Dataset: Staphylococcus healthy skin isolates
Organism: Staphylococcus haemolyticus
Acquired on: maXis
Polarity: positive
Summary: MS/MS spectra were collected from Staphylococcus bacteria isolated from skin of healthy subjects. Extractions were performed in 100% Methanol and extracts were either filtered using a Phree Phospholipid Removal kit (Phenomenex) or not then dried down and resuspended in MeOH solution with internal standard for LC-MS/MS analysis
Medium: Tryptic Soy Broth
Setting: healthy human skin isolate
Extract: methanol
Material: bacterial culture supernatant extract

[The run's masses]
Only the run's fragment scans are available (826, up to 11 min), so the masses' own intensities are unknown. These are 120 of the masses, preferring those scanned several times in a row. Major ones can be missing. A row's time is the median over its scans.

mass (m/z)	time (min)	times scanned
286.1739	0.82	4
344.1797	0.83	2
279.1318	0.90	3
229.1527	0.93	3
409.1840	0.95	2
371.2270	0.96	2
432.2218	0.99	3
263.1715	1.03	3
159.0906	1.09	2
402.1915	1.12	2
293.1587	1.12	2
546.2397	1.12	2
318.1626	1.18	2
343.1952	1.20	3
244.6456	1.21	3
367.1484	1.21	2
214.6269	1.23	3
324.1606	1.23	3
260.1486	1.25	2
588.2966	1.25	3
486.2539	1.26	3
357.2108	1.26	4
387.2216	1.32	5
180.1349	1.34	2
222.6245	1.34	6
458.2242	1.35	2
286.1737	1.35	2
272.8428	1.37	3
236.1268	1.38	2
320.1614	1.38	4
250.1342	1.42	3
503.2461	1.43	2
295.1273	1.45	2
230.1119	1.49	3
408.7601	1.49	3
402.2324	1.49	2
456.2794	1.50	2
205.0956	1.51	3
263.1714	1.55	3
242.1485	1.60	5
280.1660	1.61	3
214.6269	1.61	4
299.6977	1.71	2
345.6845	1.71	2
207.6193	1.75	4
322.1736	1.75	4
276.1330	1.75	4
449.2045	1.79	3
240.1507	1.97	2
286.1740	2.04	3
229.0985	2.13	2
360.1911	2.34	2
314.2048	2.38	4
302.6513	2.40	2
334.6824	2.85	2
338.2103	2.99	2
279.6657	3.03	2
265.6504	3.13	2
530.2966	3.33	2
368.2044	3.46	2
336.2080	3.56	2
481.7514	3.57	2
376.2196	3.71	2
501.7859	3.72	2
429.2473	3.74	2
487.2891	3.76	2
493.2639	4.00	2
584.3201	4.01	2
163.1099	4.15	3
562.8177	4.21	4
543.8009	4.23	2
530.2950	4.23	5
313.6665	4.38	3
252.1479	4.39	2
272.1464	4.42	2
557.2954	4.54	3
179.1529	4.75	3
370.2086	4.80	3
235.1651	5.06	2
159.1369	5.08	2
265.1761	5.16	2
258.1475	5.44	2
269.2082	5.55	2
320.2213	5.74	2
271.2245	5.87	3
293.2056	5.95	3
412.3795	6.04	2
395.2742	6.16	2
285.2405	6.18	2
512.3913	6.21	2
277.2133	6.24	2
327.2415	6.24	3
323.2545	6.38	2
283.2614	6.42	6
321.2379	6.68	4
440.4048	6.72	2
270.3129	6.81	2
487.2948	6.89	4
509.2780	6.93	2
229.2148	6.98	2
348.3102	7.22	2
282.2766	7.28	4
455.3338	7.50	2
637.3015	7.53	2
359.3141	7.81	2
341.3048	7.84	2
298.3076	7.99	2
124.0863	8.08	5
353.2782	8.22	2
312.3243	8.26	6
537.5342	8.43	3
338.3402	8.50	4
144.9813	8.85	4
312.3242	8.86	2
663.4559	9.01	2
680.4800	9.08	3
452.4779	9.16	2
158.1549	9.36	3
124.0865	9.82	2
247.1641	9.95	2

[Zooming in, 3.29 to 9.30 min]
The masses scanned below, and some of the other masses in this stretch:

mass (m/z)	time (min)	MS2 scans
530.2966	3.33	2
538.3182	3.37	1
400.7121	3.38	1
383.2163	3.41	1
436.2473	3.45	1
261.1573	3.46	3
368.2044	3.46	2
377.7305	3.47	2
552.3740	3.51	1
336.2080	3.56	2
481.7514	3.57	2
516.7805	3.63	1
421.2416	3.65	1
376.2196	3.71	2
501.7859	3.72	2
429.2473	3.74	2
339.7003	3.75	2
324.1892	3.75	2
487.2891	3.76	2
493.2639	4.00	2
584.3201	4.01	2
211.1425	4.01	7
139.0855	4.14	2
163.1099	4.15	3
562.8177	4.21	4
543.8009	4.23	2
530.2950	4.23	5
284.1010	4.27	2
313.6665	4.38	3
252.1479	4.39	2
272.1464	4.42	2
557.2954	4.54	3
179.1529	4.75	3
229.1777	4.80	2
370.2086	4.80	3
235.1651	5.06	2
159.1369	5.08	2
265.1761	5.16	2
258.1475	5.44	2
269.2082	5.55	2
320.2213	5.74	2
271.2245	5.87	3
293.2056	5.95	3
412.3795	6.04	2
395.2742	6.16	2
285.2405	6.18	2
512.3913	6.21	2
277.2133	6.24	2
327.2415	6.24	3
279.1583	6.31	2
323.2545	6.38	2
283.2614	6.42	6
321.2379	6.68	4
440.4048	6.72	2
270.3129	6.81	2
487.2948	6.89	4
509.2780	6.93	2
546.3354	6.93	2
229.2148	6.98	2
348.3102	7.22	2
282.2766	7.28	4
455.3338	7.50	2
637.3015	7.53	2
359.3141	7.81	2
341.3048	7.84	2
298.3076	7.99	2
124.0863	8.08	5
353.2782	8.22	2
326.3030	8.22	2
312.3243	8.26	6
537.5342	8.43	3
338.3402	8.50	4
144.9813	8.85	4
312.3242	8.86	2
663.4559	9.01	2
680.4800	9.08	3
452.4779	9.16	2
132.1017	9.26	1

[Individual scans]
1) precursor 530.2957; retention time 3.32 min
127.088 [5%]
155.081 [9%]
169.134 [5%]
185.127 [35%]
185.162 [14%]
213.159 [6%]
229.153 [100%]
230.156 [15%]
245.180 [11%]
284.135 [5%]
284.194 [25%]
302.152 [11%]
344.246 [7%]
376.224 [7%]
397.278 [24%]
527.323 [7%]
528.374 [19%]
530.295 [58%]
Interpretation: Ion C27H40N5O6+, likely [M+H]+ of C27H39N5O6; structure open.
Fragment ions:
m/z 127.088 C6H11N2O+
m/z 155.081 C7H11N2O2+
m/z 169.134 C9H17N2O+
m/z 185.127 C9H17N2O2+
m/z 213.159 C11H21N2O2+
m/z 229.153 C11H21N2O3+
m/z 284.135 C11H18N5O4+
m/z 302.152 C16H20N3O3+
m/z 530.295 precursor
Possible structures for C27H39N5O6 [M+H]+ (probability):
CC(C)CC(NC(=O)C1CCCN1C(=O)C(Cc1ccccc1)NC(=O)C1CCCN1C(=O)CN)C(=O)O (16%)
CCC(C)C(NC(=O)C1CCCN1C(=O)C(Cc1ccccc1)NC(=O)C1CCCN1C(=O)CN)C(=O)O (13%)
not listed (71%)

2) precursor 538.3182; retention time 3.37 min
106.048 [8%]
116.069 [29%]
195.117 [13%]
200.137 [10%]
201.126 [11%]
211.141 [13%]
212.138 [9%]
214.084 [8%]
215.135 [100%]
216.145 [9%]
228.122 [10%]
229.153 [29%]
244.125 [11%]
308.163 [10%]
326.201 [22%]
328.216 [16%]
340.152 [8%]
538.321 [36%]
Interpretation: Low-mass fragments fit 116.069 C5H10NO2+, 106.048 C3H8NO3+. Formula: undetermined. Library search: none.

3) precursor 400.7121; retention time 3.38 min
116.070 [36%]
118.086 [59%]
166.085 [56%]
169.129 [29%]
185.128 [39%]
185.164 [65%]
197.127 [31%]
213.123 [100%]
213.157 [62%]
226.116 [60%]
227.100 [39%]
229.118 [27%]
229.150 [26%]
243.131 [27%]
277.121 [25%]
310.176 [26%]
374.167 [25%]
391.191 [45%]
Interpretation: Low-mass fragments fit 118.086 C5H12NO2+, 116.070 C5H10NO2+. Formula: undetermined. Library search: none.

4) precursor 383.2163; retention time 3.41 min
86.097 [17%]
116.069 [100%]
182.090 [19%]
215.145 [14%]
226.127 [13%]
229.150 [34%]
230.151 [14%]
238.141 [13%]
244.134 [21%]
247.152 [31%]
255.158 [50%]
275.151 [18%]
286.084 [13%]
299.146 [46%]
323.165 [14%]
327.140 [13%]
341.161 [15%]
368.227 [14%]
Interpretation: Low-mass fragments fit 116.069 C5H10NO2+, 86.097 C5H12N+. Often a marker: 86.097 (leucine or isoleucine immonium); isomers are possible. Formula: undetermined. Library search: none.

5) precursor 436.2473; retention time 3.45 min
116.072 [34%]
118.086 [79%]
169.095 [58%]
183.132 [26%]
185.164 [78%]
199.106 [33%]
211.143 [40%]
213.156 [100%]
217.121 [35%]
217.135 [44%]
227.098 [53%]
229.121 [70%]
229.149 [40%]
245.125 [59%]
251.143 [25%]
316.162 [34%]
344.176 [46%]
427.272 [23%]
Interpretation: Low-mass fragments fit 118.086 C5H12NO2+, 116.072 C5H10NO2+. Formula: undetermined. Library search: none.

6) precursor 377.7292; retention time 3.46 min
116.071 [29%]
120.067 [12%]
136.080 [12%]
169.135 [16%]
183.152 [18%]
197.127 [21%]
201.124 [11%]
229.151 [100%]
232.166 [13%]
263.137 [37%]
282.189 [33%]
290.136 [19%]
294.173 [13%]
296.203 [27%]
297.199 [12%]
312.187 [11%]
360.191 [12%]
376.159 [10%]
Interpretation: Low-mass fragments fit 116.071 C5H10NO2+. Formula: undetermined. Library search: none.

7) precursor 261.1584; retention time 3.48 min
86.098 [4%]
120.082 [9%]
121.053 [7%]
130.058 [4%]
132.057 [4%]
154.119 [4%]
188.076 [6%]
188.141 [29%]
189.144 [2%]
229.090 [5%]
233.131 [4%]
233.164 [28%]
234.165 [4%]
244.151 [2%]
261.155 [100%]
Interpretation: Precursor loses CO to 233.164. Low-mass fragments fit 86.098 C5H12N+. Often a marker: 86.098 (leucine or isoleucine immonium); isomers are possible. Formula: undetermined. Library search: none.

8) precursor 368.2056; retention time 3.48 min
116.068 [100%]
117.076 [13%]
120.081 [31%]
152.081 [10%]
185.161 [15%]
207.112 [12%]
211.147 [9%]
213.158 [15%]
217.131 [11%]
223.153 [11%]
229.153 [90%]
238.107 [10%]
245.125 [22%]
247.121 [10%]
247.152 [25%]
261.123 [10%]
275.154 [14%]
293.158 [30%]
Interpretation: Formula: undetermined. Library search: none.

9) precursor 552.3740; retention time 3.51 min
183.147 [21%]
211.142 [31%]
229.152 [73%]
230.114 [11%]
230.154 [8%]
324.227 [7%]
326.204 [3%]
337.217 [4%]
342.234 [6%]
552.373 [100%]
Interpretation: Ion C28H50N5O6+, likely [M+H]+ of C28H49N5O6; structure open.
Fragment ions:
m/z 229.152 C11H21N2O3+
m/z 230.114 C9H16N3O4+
m/z 552.373 precursor
Possible structures for C28H49N5O6 [M+H]+ (probability):
CC(C)CC(N)C(=O)N1CCCC1C(=O)NC(CC(C)C)C(=O)N1CCCC1C(=O)NC(CC(C)C)C(=O)O (11%)
CCC(C)C(N)C(=O)N1CCCC1C(=O)NC(C(=O)N1CCCC1C(=O)NC(C(=O)O)C(C)CC)C(C)CC (in silico) (4%)
not listed (85%)

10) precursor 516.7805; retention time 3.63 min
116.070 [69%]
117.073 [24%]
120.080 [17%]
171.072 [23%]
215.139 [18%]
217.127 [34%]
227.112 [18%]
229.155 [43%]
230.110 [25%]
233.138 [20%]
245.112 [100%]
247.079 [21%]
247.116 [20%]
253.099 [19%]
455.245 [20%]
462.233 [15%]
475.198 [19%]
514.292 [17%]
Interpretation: Low-mass fragments fit 116.070 C5H10NO2+. Formula: undetermined. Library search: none.

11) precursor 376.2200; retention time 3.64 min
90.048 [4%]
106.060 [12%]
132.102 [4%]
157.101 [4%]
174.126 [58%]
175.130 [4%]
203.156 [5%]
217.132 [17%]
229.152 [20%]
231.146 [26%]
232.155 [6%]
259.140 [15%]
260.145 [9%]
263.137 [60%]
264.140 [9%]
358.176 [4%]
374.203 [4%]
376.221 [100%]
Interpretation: Tentative composition C20H30N3O4+.
Fragment ions:
m/z 132.102 C6H14NO2+
m/z 157.101 C12H13+
m/z 203.156 C13H19N2+
m/z 217.132 C13H17N2O+
m/z 229.152 C11H21N2O3+
m/z 232.155 C11H22NO4+
m/z 260.145 C19H18N+
m/z 263.137 C14H19N2O3+
m/z 376.221 precursor

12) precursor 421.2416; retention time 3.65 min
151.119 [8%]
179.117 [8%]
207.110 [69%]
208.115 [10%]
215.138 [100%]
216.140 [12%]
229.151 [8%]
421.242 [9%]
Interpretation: Ion C21H33N4O5+, likely [M+H]+ of C21H32N4O5; structure open. Likely class: Carboxylic acids and derivatives. A better scan would help confirm this.
Fragment ions:
m/z 151.119 C4H15N4O2+
m/z 179.117 C10H15N2O+
m/z 215.138 C10H19N2O3+
m/z 421.242 precursor

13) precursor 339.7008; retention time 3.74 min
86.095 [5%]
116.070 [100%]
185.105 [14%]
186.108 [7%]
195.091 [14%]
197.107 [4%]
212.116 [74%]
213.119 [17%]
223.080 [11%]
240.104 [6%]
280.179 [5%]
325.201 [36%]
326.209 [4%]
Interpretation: Low-mass fragments fit 116.070 C5H10NO2+, 86.095 C5H12N+. Formula: undetermined. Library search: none.

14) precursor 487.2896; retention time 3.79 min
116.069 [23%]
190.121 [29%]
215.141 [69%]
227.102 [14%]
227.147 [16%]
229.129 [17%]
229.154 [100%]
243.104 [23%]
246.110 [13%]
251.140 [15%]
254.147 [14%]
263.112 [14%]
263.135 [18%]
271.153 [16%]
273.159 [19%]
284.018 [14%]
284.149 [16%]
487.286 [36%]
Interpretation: Tentative composition C26H39N4O5+. A better scan would help confirm this.
Fragment ions:
m/z 227.102 C10H15N2O4+
m/z 227.147 C10H19N4O2+
m/z 229.129 C9H17N4O3+
m/z 229.154 C11H21N2O3+
m/z 254.147 C12H20N3O3+
m/z 263.112 C12H15N4O3+
m/z 263.135 C9H19N4O5+
m/z 273.159 C16H21N2O2+
m/z 284.149 C14H22NO5+
m/z 487.286 precursor

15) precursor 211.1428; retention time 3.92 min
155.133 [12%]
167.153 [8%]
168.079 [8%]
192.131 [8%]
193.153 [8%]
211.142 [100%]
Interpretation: Ion formula C11H19N2O2+; adduct and structure open. A better scan would help confirm this.

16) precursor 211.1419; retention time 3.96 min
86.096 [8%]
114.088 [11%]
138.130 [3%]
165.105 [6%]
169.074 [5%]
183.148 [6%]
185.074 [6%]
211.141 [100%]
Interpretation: Tentative composition C11H19N2O2+.

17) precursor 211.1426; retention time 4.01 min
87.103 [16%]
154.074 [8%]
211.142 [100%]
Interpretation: Ion C11H19N2O2+, likely [M+H]+ of C11H18N2O2; structure open. Likely class: Carboxylic acids and derivatives. A better scan would help confirm this.
Possible structures for C11H18N2O2 [M+H]+ (probability):
Cyclo(proline-leucine), CC(C)CC1NC(=O)C2CCCN2C1=O (43%)
CC(C)C1N=C(O)C2(C)CCCN2C1=O (5%)
CCCCC1NC(=O)C2CCCN2C1=O (4%)
not listed (48%)

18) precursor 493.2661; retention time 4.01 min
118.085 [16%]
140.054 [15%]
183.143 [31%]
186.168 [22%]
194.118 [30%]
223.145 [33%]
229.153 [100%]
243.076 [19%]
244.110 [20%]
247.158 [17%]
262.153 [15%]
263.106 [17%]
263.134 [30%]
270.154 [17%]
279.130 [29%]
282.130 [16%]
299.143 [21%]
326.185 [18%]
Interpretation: Ion C24H37N4O7+, likely [M+H]+ of C24H36N4O7; structure open. A better scan would help confirm this.
Fragment ions:
m/z 118.085 C5H12NO2+
m/z 140.054 C3H10NO5+
m/z 194.118 C11H16NO2+
m/z 223.145 C12H19N2O2+
m/z 229.153 C11H21N2O3+
m/z 243.076 C13H11N2O3+
m/z 262.153 C14H20N3O2+
m/z 263.106 C18H15O2+
m/z 263.134 C9H19N4O5+
m/z 270.154 C10H24NO7+
m/z 279.130 C9H19N4O6+
m/z 299.143 C22H19O+
m/z 326.185 C19H24N3O2+

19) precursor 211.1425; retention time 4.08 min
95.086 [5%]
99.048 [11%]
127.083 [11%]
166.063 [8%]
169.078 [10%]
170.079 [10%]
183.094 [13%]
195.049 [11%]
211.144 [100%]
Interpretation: Tentative composition C11H19N2O2+. A better scan would help confirm this.

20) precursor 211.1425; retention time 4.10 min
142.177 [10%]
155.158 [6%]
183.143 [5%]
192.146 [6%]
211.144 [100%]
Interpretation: Tentative composition C11H19N2O2+.

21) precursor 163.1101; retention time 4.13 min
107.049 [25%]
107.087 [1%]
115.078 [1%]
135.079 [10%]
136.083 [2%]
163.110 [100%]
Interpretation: Ion formula C11H15O+; adduct and structure open.
Fragment ions:
m/z 107.049 C7H7O+
m/z 135.079 C9H11O+
m/z 163.110 precursor
Possible structures for C11H16O2 [M+H-H2O]+ (probability):
1-(4-ethoxyphenyl)propan-1-ol, CCOc1ccc(C(O)CC)cc1 (18%)
not listed (82%)

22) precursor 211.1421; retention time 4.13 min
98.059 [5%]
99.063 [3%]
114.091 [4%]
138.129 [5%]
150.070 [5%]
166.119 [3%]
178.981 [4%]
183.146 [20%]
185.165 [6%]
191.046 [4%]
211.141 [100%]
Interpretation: Tentative composition C11H19N2O2+.

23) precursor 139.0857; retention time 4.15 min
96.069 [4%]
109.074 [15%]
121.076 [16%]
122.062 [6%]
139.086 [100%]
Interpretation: Ion C7H11N2O+, likely [M+H]+ of C7H10N2O; structure open.
Fragment ions:
m/z 109.074 C6H9N2+
m/z 121.076 C7H9N2+
m/z 122.062 C7H8NO+
m/z 139.086 precursor
Possible structures for C7H10N2O [M+H]+ (probability):
(2-amino-5-methyl-4-pyridinyl)methanol, Cc1cnc(N)cc1CO (27%)
3-(1H-imidazol-2-yl)but-3-en-1-ol, C=C(CCO)c1ncc[nH]1 (13%)
(3,4-diaminophenyl)methanol, Nc1ccc(CO)cc1N (7%)
not listed (53%)

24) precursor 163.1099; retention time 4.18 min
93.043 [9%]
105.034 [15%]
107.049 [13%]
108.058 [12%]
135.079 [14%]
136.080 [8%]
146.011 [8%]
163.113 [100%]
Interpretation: Ion C11H15O+, likely [M+H]+ of C11H14O; structure open. A better scan would help confirm this.
Fragment ions:
m/z 105.034 C7H5O+
m/z 107.049 C7H7O+
m/z 135.079 C9H11O+
m/z 163.113 precursor
Possible structures for C11H14O [M+H]+ (probability):
1-ethoxy-4-[(E)-prop-1-enyl]benzene, CC=Cc1ccc(OCC)cc1 (in silico) (6%)
7-ethyl-3,4-dihydro-2H-chromene, CCc1ccc2c(c1)OCCC2 (5%)
not listed (89%)

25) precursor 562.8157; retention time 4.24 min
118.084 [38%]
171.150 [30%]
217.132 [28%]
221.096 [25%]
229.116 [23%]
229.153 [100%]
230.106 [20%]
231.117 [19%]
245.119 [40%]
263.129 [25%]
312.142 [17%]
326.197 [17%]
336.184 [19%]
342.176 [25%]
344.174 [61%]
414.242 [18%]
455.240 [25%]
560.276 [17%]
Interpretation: Low-mass fragments fit 118.084 C5H12NO2+. Formula: undetermined. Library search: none.

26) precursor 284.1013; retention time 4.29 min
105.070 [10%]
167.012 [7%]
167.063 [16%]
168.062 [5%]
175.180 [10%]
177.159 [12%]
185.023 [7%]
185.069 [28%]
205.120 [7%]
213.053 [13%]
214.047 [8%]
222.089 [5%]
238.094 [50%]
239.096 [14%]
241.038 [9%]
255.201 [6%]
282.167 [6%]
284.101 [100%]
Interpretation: Tentative composition C15H14N3O3+. A better scan would help confirm this.

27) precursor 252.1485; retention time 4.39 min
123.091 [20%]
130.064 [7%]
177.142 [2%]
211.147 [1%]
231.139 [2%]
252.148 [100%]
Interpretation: Ion C16H18N3+, likely [M+H]+ of C16H17N3; structure open.
Fragment ions:
m/z 123.091 C7H11N2+
m/z 130.064 C9H8N+
m/z 252.148 precursor

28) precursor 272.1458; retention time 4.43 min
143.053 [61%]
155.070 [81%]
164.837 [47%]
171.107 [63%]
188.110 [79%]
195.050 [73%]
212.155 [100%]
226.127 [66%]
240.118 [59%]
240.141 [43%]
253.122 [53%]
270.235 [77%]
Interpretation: Tentative composition C13H22NO5+. A better scan would help confirm this.

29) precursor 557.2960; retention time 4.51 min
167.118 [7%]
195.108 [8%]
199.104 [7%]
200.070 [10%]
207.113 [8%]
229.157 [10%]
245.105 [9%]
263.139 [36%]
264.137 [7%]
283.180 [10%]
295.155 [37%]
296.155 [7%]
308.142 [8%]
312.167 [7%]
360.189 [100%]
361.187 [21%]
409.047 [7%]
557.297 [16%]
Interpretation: Ion C29H41N4O7+, likely [M+H]+ of C29H40N4O7; structure open. A better scan would help confirm this.
Fragment ions:
m/z 167.118 C9H15N2O+
m/z 195.108 C5H15N4O4+
m/z 199.104 C4H15N4O5+
m/z 200.070 C12H10NO2+
m/z 207.113 C11H15N2O2+
m/z 263.139 C14H19N2O3+
m/z 283.180 C18H23N2O+
m/z 360.189 C19H26N3O4+
m/z 557.297 precursor

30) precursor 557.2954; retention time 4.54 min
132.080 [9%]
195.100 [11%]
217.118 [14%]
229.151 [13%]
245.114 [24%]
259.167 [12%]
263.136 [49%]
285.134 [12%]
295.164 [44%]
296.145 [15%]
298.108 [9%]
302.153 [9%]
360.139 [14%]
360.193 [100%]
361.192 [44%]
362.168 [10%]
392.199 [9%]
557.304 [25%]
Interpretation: Ion C29H41N4O7+, likely [M+H]+ of C29H40N4O7; structure open. A better scan would help confirm this.
Fragment ions:
m/z 132.080 C9H10N+
m/z 195.100 C11H15O3+
m/z 217.118 C9H17N2O4+
m/z 245.114 C10H17N2O5+
m/z 298.108 C17H16NO4+
m/z 362.168 C18H24N3O5+

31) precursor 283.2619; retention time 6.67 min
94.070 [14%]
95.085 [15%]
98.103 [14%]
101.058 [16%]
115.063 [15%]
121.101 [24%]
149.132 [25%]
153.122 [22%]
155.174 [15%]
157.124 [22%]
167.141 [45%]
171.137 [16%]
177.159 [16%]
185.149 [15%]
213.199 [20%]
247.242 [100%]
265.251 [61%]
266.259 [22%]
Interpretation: Ion formula C18H35O2+; adduct and structure open.
Fragment ions:
m/z 95.085 C7H11+
m/z 101.058 C5H9O2+
m/z 121.101 C9H13+
m/z 149.132 C11H17+
m/z 157.124 C9H17O2+
m/z 167.141 C11H19O+
m/z 171.137 C10H19O2+
m/z 247.242 C18H31+
m/z 265.251 C18H33O+
Possible structures for C18H34O2 [M+H]+ (probability):
11-octyl-oxacycloundecan-2-one, CCCCCCCCC1CCCCCCCCC(=O)O1 (6%)
13-hexyl-oxacyclotridecan-2-one, CCCCCCC1CCCCCCCCCCC(=O)O1 (6%)
5-tetradecyloxolan-2-one, CCCCCCCCCCCCCCC1CCC(=O)O1 (5%)
not listed (83%)

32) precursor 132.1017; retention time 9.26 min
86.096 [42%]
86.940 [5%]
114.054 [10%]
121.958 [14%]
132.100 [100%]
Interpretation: Ion C6H14NO2+, likely [M+H]+ of C6H13NO2; structure open. Likely class: Carboxylic acids and derivatives.
Fragment ions:
m/z 86.096 C5H12N+
m/z 132.100 precursor

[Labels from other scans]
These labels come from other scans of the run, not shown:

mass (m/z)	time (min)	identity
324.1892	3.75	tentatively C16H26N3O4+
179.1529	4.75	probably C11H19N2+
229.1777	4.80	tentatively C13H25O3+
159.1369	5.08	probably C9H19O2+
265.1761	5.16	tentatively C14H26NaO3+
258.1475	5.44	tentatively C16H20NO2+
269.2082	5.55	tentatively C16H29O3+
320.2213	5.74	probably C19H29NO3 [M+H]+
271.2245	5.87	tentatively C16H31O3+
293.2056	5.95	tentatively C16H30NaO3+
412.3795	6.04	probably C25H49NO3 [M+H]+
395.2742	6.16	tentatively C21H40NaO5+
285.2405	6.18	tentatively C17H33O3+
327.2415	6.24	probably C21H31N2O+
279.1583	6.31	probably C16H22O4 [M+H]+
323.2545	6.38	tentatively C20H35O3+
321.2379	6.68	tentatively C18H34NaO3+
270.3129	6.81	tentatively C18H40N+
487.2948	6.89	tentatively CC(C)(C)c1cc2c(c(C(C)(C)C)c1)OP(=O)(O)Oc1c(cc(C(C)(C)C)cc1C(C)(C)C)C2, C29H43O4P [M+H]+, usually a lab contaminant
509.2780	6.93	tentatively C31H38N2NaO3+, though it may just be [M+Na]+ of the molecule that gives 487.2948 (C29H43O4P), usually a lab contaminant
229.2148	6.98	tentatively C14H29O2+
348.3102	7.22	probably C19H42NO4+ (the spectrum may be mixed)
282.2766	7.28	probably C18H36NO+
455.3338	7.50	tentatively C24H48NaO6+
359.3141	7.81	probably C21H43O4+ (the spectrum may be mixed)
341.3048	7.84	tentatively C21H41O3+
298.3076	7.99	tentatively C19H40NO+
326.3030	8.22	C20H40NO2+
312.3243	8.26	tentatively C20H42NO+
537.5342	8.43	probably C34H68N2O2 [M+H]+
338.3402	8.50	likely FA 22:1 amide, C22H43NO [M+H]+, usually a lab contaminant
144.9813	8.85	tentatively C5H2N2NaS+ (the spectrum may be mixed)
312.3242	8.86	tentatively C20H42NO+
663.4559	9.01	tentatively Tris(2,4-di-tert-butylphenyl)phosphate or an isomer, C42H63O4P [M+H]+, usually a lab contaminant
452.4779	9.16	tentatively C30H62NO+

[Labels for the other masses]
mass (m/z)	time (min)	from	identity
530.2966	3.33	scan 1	probably C27H39N5O6 [M+H]+
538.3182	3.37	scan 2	unassigned
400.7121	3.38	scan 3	unassigned
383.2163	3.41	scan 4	unassigned
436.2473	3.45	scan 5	unassigned
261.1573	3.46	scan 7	unassigned
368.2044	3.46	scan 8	unassigned
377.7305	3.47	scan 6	unassigned
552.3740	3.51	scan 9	probably C28H49N5O6 [M+H]+
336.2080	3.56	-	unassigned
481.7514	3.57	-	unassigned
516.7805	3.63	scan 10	unassigned
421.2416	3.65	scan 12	probably C21H32N4O5 [M+H]+
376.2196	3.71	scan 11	tentatively C20H30N3O4+
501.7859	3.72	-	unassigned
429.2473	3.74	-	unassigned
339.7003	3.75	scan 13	unassigned
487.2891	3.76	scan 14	tentatively C26H39N4O5+
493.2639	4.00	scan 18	probably C24H36N4O7 [M+H]+
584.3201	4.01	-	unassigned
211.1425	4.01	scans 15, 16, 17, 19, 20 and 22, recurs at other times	probably C11H18N2O2 [M+H]+ (perhaps background, or a peak's tail)
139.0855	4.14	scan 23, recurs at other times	probably C7H10N2O [M+H]+ (perhaps background, or a peak's tail)
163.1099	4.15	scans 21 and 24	probably C11H14O [M+H]+
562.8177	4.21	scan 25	unassigned
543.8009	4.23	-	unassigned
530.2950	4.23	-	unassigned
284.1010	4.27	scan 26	tentatively C15H14N3O3+
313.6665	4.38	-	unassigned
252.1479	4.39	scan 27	probably C16H17N3 [M+H]+
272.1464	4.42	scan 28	tentatively C13H22NO5+
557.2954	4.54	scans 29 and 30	probably C29H40N4O7 [M+H]+
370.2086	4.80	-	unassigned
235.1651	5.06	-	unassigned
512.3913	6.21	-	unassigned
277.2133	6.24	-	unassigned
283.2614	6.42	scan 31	C18H35O2+
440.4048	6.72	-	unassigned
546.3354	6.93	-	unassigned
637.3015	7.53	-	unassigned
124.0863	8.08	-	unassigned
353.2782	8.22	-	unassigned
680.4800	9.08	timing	probably [M+NH4]+ of the molecule that gives 663.4559 (tentatively Tris(2,4-di-tert-butylphenyl)phosphate or an isomer), usually a lab contaminant
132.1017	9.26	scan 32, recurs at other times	probably C6H13NO2 [M+H]+ (perhaps background, or a peak's tail)

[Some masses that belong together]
- At 9.01 min, 2 masses probably come from one molecule, tentatively Tris(2,4-di-tert-butylphenyl)phosphate or an isomer (C42H63O4P), usually a lab contaminant: 663.4559 [M+H]+ and 680.4800 [M+NH4]+.